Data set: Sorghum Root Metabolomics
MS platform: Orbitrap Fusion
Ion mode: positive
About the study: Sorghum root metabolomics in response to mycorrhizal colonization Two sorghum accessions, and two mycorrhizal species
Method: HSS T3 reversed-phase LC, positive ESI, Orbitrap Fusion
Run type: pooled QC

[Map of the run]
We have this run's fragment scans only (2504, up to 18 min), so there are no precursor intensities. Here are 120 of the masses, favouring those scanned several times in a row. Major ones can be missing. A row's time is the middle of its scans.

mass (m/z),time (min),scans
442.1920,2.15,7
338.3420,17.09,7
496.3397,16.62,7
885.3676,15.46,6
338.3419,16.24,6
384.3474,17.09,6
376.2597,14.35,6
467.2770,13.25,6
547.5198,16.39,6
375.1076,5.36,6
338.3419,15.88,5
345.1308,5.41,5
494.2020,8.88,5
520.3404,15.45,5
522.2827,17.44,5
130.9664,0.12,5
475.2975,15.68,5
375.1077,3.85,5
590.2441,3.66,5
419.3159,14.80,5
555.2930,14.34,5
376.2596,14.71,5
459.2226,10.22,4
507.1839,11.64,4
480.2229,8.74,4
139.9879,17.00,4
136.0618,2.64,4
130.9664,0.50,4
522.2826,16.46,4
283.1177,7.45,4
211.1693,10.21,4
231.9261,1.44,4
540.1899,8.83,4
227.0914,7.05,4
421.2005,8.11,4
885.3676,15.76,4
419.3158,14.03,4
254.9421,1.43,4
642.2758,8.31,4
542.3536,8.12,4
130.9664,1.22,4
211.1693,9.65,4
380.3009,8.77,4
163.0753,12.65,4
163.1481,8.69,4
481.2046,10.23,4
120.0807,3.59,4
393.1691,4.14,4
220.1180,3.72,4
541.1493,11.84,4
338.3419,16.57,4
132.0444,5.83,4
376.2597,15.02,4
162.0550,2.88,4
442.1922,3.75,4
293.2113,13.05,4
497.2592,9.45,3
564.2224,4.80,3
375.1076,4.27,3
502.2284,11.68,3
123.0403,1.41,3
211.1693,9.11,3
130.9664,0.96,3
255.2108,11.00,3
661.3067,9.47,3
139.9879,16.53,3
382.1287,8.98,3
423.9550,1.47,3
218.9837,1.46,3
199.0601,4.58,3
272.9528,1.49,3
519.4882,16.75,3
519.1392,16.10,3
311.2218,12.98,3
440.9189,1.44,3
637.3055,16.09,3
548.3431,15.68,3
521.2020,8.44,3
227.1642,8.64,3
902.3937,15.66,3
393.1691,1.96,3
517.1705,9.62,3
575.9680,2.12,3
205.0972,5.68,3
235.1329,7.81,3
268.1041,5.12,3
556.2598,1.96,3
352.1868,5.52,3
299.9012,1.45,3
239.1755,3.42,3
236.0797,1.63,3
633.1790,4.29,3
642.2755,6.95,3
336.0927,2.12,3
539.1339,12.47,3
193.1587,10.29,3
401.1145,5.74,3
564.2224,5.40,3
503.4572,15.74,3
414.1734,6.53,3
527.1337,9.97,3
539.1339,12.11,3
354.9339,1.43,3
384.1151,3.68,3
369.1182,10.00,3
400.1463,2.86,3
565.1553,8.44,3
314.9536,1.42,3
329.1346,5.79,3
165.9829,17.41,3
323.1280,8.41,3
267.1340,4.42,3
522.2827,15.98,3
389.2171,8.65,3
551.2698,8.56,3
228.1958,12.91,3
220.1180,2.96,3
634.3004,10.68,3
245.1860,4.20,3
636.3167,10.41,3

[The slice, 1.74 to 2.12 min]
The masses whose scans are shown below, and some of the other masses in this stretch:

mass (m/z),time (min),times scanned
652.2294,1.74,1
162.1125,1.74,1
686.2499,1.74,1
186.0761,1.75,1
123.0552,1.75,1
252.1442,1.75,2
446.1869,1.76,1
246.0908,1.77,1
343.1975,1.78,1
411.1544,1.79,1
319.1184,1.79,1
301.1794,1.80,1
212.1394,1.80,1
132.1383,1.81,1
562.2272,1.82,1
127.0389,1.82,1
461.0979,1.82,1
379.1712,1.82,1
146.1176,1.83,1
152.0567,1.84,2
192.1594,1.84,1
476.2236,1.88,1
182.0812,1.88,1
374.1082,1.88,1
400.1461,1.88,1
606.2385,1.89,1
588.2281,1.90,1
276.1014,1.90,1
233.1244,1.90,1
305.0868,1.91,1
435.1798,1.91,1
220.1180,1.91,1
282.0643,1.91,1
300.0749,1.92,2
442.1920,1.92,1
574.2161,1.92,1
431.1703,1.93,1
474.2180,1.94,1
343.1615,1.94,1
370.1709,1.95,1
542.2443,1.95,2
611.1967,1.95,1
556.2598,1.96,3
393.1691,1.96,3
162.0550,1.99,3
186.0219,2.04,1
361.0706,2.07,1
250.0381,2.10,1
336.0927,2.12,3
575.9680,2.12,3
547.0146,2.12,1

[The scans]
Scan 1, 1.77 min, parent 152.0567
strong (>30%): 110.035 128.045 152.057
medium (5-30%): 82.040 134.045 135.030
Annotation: The ion is C5H6N5O+.
Peak formulas, by exact mass:
  152.057 = C5H6N5O+ (precursor)
  135.030 = C5H3N4O+ (loss of NH3)
  134.045 = C5H4N5+ (loss of H2O)
  110.035 = C4H4N3O+ (loss of CH2N2)
  82.040 = C3H4N3+ (loss of C2H2N2O)

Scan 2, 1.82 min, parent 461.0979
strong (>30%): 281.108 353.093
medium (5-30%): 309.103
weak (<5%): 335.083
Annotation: Tentative formulas, best first: C16H21N4O10S+, score 0.31. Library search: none.

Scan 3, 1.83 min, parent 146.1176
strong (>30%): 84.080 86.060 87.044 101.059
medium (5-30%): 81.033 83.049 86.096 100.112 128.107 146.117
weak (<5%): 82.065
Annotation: The ion is C7H16NO2+. Likely class: Fatty Acyls.
Peak formulas, by exact mass:
  146.117 = C7H16NO2+ (precursor)
  128.107 = C7H14NO+ (loss of H2O)
  101.059 = C5H9O2+ (loss of C2H7N)
  100.112 = C6H14N+ (loss of CH2O2)
  87.044 = C4H7O2+ (loss of C3H9N)
  86.096 = C5H12N+ (loss of C2H4O2)
  86.060 = C4H8NO+ (loss of C3H8O)
  84.080 = C5H10N+ (loss of C2H6O2)
  83.049 = C5H7O+
  82.065 = C5H8N+

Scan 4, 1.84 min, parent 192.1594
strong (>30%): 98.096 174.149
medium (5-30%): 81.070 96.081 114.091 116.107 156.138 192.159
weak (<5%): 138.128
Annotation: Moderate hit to Triisopropanolamine, CC(O)CN(CC(C)O)CC(C)O; C9H21NO3 as [M+H]+. The formula is firmer than the structure.
Peak formulas, by exact mass:
  192.159 = C9H22NO3+ (precursor)
  174.149 = C9H20NO2+ (loss of H2O)
  156.138 = C9H18NO+ (loss of 2 H2O)
  138.128 = C9H16N+ (loss of 3 H2O)
  116.107 = C6H14NO+ (loss of C3H8O2)
  114.091 = C6H12NO+
  98.096 = C6H12N+
  96.081 = C6H10N+
  81.070 = C6H9+

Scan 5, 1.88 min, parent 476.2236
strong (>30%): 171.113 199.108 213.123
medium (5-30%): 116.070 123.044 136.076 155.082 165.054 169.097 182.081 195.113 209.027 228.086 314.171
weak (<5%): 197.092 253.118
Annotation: Ion C20H34N3O10+, likely [M+H]+ of C20H33N3O10; structure open.
Peak formulas, by exact mass:
  314.171 = C14H24N3O5+ (loss of C6H10O5)
  253.118 = C12H17N2O4+
  228.086 = C10H14NO5+
  213.123 = C10H17N2O3+
  199.108 = C9H15N2O3+
  197.092 = C9H13N2O3+
  195.113 = C10H15N2O2+
  182.081 = C9H12NO3+
  171.113 = C8H15N2O2+
  169.097 = C8H13N2O2+
  165.054 = C9H9O3+
  155.082 = C7H11N2O2+
  136.076 = C8H10NO+
  123.044 = C7H7O2+
  116.070 = C5H10NO2+
Chance of each structure for C20H33N3O10 [M+H]+:
  CC(OC1OC(CO)C(O)C(O)C1O)C(N)C(=O)N1CCCC1C(=O)N1CCCC1C(=O)O (in silico): 0.16
  other: 0.84

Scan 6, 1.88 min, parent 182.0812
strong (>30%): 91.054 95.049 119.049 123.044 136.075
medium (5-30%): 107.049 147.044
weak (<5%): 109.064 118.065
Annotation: [M+H]+, C9H11NO3, NC(Cc1ccc(O)cc1)C(=O)O, Tyrosine [level 2]. Belongs to Carboxylic acids and derivatives.
Peak formulas, by exact mass:
  147.044 = C9H7O2+ (loss of H2O + NH3)
  136.075 = C8H10NO+ tyrosine immonium
  123.044 = C7H7O2+ (loss of C2H5NO)
  119.049 = C8H7O+ (loss of CH5NO2)
  118.065 = C8H8N+ (loss of CH2O2 + H2O)
  95.049 = C6H7O+ (loss of C3H5NO2)
  91.054 = C7H7+ benzyl/tropylium

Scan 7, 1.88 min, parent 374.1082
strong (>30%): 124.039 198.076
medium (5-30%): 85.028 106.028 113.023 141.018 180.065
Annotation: The ion is C15H20NO10+. Likely class: Organooxygen compounds.
Peak formulas, by exact mass:
  198.076 = C9H12NO4+ (loss of C6H8O6)
  180.065 = C9H10NO3+ (loss of C6H10O7)
  141.018 = C6H5O4+
  124.039 = C6H6NO2+
  113.023 = C5H5O3+
  106.028 = C6H4NO+
  85.028 = C4H5O2+

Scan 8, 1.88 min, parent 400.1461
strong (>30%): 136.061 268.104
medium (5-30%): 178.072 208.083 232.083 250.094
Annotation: Ion C15H22N5O8+, likely [M+H]+ of C15H21N5O8; structure open.
Peak formulas, by exact mass:
  232.083 = C10H10N5O2+ (loss of C5H12O6)
  208.083 = C8H10N5O2+ (loss of C7H12O6)
  178.072 = C7H8N5O+
  136.061 = C5H6N5+
Chance of each structure for C15H21N5O8 [M+H]+:
  OCC1OC(Nc2ncnc3c2ncn3C2OC(CO)C(O)C2O)C(O)C1O: 0.08
  Nc1ncnc2c1ncn2C1OC(COC2OC(CO)C(O)C2O)C(O)C1O: 0.04
  other: 0.88

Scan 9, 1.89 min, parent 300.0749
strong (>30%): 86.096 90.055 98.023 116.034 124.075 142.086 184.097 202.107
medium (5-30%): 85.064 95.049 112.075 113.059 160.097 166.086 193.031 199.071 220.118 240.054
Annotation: Ion C9H18NO8S+, likely [M+H]+ of C9H17NO8S; structure open. Likely class: Carboxylic acids and derivatives.
Peak formulas, by exact mass:
  240.054 = C7H14NO6S+ (loss of C2H4O2)
  220.118 = C9H18NO5+ (loss of SO3)
  202.107 = C9H16NO4+ (loss of H2O4S)
  160.097 = C7H14NO3+ (loss of C2H4O5S)
  142.086 = C7H12NO2+ (loss of C2H6O6S)
  124.075 = C7H10NO+
  116.034 = C4H6NO3+ (loss of C5H12O5S)
  113.059 = C6H9O2+ (loss of C3H9NO6S)
  112.075 = C6H10NO+ (loss of C3H8O7S)
  98.023 = C4H4NO2+
  95.049 = C6H7O+
  90.055 = C3H8NO2+
  86.096 = C5H12N+
  85.064 = C5H9O+
Chance of each structure for C9H17NO8S [M+H]+:
  CC(C)(COS(=O)(=O)O)C(O)C(=O)NCCC(=O)O (in silico): 0.14
  CC(C)(CO)C(OS(=O)(=O)O)C(=O)NCCC(=O)O (in silico): 0.04
  CC(C)(CO)C(O)C(=O)NCCC(=O)OS(=O)(=O)O: 0.03
  other: 0.79

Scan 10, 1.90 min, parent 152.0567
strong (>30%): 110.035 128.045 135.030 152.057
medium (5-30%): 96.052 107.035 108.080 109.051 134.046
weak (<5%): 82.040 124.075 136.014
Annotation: C5H5N5O, seen as [M+H]+. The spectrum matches guanine, Nc1nc(=O)c2[nH]cnc2[nH]1 (MSI level 2). Compound class: Organoheterocyclic compounds > Imidazopyrimidines.
Peak formulas, by exact mass:
  152.057 = C5H6N5O+ (precursor)
  135.030 = C5H3N4O+ (loss of NH3)
  134.046 = C5H4N5+ (loss of H2O)
  110.035 = C4H4N3O+ (loss of CH2N2)
  109.051 = C4H5N4+ (loss of HNCO)

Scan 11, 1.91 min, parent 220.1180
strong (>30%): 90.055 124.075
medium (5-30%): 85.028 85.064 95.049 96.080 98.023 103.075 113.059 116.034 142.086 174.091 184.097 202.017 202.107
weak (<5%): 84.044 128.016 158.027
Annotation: The ion is C9H18NO5+.
Peak formulas, by exact mass:
  202.107 = C9H16NO4+ (loss of H2O)
  184.097 = C9H14NO3+ (loss of 2 H2O)
  142.086 = C7H12NO2+ (loss of C2H6O3)
  124.075 = C7H10NO+
  116.034 = C4H6NO3+ (loss of C5H12O2)
  113.059 = C6H9O2+ (loss of C3H9NO3)
  103.075 = C5H11O2+ (loss of C4H7NO3)
  98.023 = C4H4NO2+
  96.080 = C6H10N+ (loss of C3H8O5)
  95.049 = C6H7O+
  90.055 = C3H8NO2+ (loss of C6H10O3)
  85.064 = C5H9O+ (loss of C4H9NO4)
  85.028 = C4H5O2+ (loss of C5H13NO3)
  84.044 = C4H6NO+ (loss of C5H12O4)

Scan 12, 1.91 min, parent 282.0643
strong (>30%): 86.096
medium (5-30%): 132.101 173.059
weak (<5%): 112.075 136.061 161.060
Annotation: Appears at about the same time as scan 9, and together they fit one molecule, C9H17NO8S, as [M+H]+ there and [M+H-H2O]+ here. So this ion is probably C9H16NO7S+.
Peak formulas, by exact mass:
  132.101 = C6H14NO2+ (loss of C3H2O5S)
  112.075 = C6H10NO+ (loss of C3H6O6S)
  86.096 = C5H12N+ (loss of C4H4O7S)

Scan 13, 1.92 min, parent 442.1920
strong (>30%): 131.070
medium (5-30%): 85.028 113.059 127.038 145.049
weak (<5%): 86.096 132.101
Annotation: The ion is C17H32NO12+.
Peak formulas, by exact mass:
  145.049 = C6H9O4+
  131.070 = C6H11O3+
  127.038 = C6H7O3+
  113.059 = C6H9O2+
  85.028 = C4H5O2+

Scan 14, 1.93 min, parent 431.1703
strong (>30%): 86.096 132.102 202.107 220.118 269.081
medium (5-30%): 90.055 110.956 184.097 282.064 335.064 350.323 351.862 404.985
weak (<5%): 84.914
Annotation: Small ions: 132.102 C6H14NO2+, 90.055 C3H8NO2+, 86.096 C5H12N+. Commonly read as 86.096 (leucine or isoleucine immonium), though other structures fit. No confident formula. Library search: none.

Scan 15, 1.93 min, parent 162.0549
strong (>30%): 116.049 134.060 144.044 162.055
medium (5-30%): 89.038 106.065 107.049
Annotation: Ion C9H8NO2+, likely [M+H]+ of C9H7NO2; structure open. Likely class: Quinolines and derivatives.
Peak formulas, by exact mass:
  162.055 = C9H8NO2+ (precursor)
  144.044 = C9H6NO+ (loss of H2O)
  134.060 = C8H8NO+ (loss of CO)
  116.049 = C8H6N+ (loss of CH2O2)
  107.049 = C7H7O+ (loss of C2HNO)
  106.065 = C7H8N+ (loss of C2O2)
  89.038 = C7H5+ (loss of C2H3NO2)
Chance of each structure for C9H7NO2 [M+H]+:
  Quinoline-4,8-diol, Oc1ccnc2c(O)cccc12: 0.06
  quinoline-2,6-diol, Oc1ccc2nc(O)ccc2c1: 0.05
  1,5-isoquinolinediol, O=c1[nH]ccc2c(O)cccc12: 0.04
  4,6-Dihydroxyquinoline, O=c1cc[nH]c2ccc(O)cc12: 0.04
  other: 0.81

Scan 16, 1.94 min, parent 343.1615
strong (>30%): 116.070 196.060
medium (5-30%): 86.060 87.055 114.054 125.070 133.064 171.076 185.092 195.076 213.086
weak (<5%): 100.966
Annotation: Ion C14H23N4O6+, likely [M+H]+ of C14H22N4O6; structure open.
Peak formulas, by exact mass:
  213.086 = C9H13N2O4+ (loss of C5H10N2O2)
  196.060 = C9H10NO4+ (loss of C5H13N3O2)
  195.076 = C9H11N2O3+ (loss of C5H12N2O3)
  185.092 = C8H13N2O3+ (loss of C6H10N2O3)
  171.076 = C7H11N2O3+ (loss of C7H12N2O3)
  133.064 = C9H9O+
  125.070 = C6H9N2O+
  116.070 = C5H10NO2+
  114.054 = C5H8NO2+
  87.055 = C3H7N2O+
  86.060 = C4H8NO+
Chance of each structure for C14H22N4O6 [M+H]+:
  CC(=O)NC(C)C(=O)NC(CC(N)=O)C(=O)N1CCCC1C(=O)O (in silico): 0.20
  other: 0.80

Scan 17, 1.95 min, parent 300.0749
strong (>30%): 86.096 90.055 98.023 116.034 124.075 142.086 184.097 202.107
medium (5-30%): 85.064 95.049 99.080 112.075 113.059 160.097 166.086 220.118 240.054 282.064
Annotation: Ion C9H18NO8S+, likely [M+H]+ of C9H17NO8S; structure open. Likely class: Carboxylic acids and derivatives.
Peak formulas, by exact mass:
  282.064 = C9H16NO7S+ (loss of H2O)
  220.118 = C9H18NO5+ (loss of SO3)
  202.107 = C9H16NO4+ (loss of H2O4S)
  160.097 = C7H14NO3+ (loss of C2H4O5S)
  142.086 = C7H12NO2+ (loss of C2H6O6S)
  124.075 = C7H10NO+
  116.034 = C4H6NO3+ (loss of C5H12O5S)
  113.059 = C6H9O2+ (loss of C3H9NO6S)
  112.075 = C6H10NO+ (loss of C3H8O7S)
  99.080 = C6H11O+
  98.023 = C4H4NO2+
  95.049 = C6H7O+
  90.055 = C3H8NO2+
  86.096 = C5H12N+
  85.064 = C5H9O+
Chance of each structure for C9H17NO8S [M+H]+:
  CC(C)(COS(=O)(=O)O)C(O)C(=O)NCCC(=O)O (in silico): 0.14
  CC(C)(CO)C(OS(=O)(=O)O)C(=O)NCCC(=O)O (in silico): 0.04
  CC(C)(CO)C(O)C(=O)NCCC(=O)OS(=O)(=O)O: 0.03
  other: 0.79

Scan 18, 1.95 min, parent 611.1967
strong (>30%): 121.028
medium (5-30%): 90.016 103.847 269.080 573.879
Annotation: The ion is C28H35O15+.
Peak formulas, by exact mass:
  269.080 = C16H13O4+
  121.028 = C7H5O2+

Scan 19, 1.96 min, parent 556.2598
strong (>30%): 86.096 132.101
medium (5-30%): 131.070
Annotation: Ion formula probably C23H42NO14+.
Peak formulas, by exact mass:
  132.101 = C6H14NO2+
  131.070 = C6H11O3+
  86.096 = C5H12N+

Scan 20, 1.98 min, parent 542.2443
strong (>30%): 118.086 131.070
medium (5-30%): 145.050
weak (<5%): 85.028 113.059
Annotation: Ion formula probably C22H40NO14+.
Peak formulas, by exact mass:
  145.050 = C6H9O4+
  131.070 = C6H11O3+
  118.086 = C5H12NO2+
  113.059 = C6H9O2+
  85.028 = C4H5O2+

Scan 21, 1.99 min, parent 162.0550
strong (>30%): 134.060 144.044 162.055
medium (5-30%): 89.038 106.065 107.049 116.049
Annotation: Ion C9H8NO2+, likely [M+H]+ of C9H7NO2; structure open. Likely class: Quinolines and derivatives.
Peak formulas, by exact mass:
  162.055 = C9H8NO2+ (precursor)
  144.044 = C9H6NO+ (loss of H2O)
  134.060 = C8H8NO+ (loss of CO)
  116.049 = C8H6N+ (loss of CH2O2)
  107.049 = C7H7O+ (loss of C2HNO)
  106.065 = C7H8N+ (loss of C2O2)
  89.038 = C7H5+ (loss of C2H3NO2)
Chance of each structure for C9H7NO2 [M+H]+:
  Quinoline-4,8-diol, Oc1ccnc2c(O)cccc12: 0.06
  quinoline-2,6-diol, Oc1ccc2nc(O)ccc2c1: 0.05
  1,5-isoquinolinediol, O=c1[nH]ccc2c(O)cccc12: 0.04
  4,6-Dihydroxyquinoline, O=c1cc[nH]c2ccc(O)cc12: 0.04
  other: 0.81

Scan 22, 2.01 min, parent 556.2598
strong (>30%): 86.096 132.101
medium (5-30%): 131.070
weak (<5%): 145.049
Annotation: Ion formula probably C23H42NO14+.
Peak formulas, by exact mass:
  145.049 = C6H9O4+
  132.101 = C6H14NO2+
  131.070 = C6H11O3+
  86.096 = C5H12N+

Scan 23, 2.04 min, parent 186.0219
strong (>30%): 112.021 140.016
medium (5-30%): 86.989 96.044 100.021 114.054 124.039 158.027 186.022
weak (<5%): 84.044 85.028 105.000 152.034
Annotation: The ion is C7H8NO3S+. Likely class: Carboxylic acids and derivatives.
Peak formulas, by exact mass:
  186.022 = C7H8NO3S+ (precursor)
  158.027 = C6H8NO2S+ (loss of CO)
  152.034 = C7H6NO3+ (loss of H2S)
  140.016 = C6H6NOS+ (loss of CH2O2)
  124.039 = C6H6NO2+ (loss of CH2OS)
  114.054 = C5H8NO2+ (loss of C2OS)
  112.021 = C5H6NS+ (loss of C2H2O3)
  105.000 = C3H5O2S+ (loss of C4H3NO)
  100.021 = C4H6NS+ (loss of C3H2O3)
  96.044 = C5H6NO+ (loss of C2H2O2S)
  86.989 = C3H3OS+ (loss of C4H5NO2)
  85.028 = C4H5O2+ (loss of C3H3NOS)
  84.044 = C4H6NO+ (loss of C3H2O2S)

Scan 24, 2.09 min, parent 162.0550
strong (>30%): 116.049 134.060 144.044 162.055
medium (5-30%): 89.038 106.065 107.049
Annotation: The ion is C9H8NO2+.
Peak formulas, by exact mass:
  162.055 = C9H8NO2+ (precursor)
  144.044 = C9H6NO+ (loss of H2O)
  134.060 = C8H8NO+ (loss of CO)
  116.049 = C8H6N+ (loss of CH2O2)
  107.049 = C7H7O+ (loss of C2HNO)
  106.065 = C7H8N+ (loss of C2O2)
  89.038 = C7H5+ (loss of C2H3NO2)

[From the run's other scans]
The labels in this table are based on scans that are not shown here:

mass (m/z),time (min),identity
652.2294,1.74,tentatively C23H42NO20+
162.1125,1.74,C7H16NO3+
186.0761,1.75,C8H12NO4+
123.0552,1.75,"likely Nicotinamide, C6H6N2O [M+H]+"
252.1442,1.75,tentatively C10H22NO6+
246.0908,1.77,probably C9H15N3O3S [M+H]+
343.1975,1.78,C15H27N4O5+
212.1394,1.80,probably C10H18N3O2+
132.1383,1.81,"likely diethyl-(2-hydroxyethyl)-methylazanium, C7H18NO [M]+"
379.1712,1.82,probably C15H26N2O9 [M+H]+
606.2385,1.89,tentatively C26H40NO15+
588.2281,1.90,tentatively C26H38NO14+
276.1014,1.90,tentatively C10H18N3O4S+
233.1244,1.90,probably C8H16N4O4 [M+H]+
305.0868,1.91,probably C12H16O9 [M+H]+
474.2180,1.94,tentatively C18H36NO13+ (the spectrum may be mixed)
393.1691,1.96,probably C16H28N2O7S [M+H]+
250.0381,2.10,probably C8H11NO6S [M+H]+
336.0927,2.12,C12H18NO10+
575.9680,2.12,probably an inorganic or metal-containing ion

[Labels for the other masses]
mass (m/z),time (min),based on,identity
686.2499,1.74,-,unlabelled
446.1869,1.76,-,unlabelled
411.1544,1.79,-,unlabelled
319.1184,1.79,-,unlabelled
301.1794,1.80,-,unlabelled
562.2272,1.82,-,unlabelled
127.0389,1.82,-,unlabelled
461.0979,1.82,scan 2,unlabelled
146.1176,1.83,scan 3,C7H16NO2+
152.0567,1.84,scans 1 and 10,"putatively guanine, C5H5N5O [M+H]+"
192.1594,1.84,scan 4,"tentatively Triisopropanolamine or an isomer, C9H21NO3 [M+H]+, usually a lab contaminant"
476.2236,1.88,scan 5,probably C20H33N3O10 [M+H]+
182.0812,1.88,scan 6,"putatively Tyrosine, C9H11NO3 [M+H]+"
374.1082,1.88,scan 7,C15H20NO10+
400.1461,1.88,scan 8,probably C15H21N5O8 [M+H]+
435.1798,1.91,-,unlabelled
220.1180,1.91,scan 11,C9H18NO5+
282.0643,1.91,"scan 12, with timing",probably [M+H-H2O]+ of the molecule that gives 300.0749 (C9H17NO8S)
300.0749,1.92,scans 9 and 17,probably C9H17NO8S [M+H]+
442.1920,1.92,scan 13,C17H32NO12+
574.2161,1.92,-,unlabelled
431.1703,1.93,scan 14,unlabelled
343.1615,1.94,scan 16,probably C14H22N4O6 [M+H]+
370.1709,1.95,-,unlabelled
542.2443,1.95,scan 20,tentatively C22H40NO14+
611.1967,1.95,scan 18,C28H35O15+
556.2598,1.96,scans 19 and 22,tentatively C23H42NO14+
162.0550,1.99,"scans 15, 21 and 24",probably C9H7NO2 [M+H]+
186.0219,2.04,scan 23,C7H8NO3S+
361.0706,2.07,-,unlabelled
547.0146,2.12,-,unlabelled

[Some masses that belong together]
- At 1.92 min, 2 masses probably come from one molecule, C9H17NO8S: 300.0749 [M+H]+ and 282.0643 [M+H-H2O]+.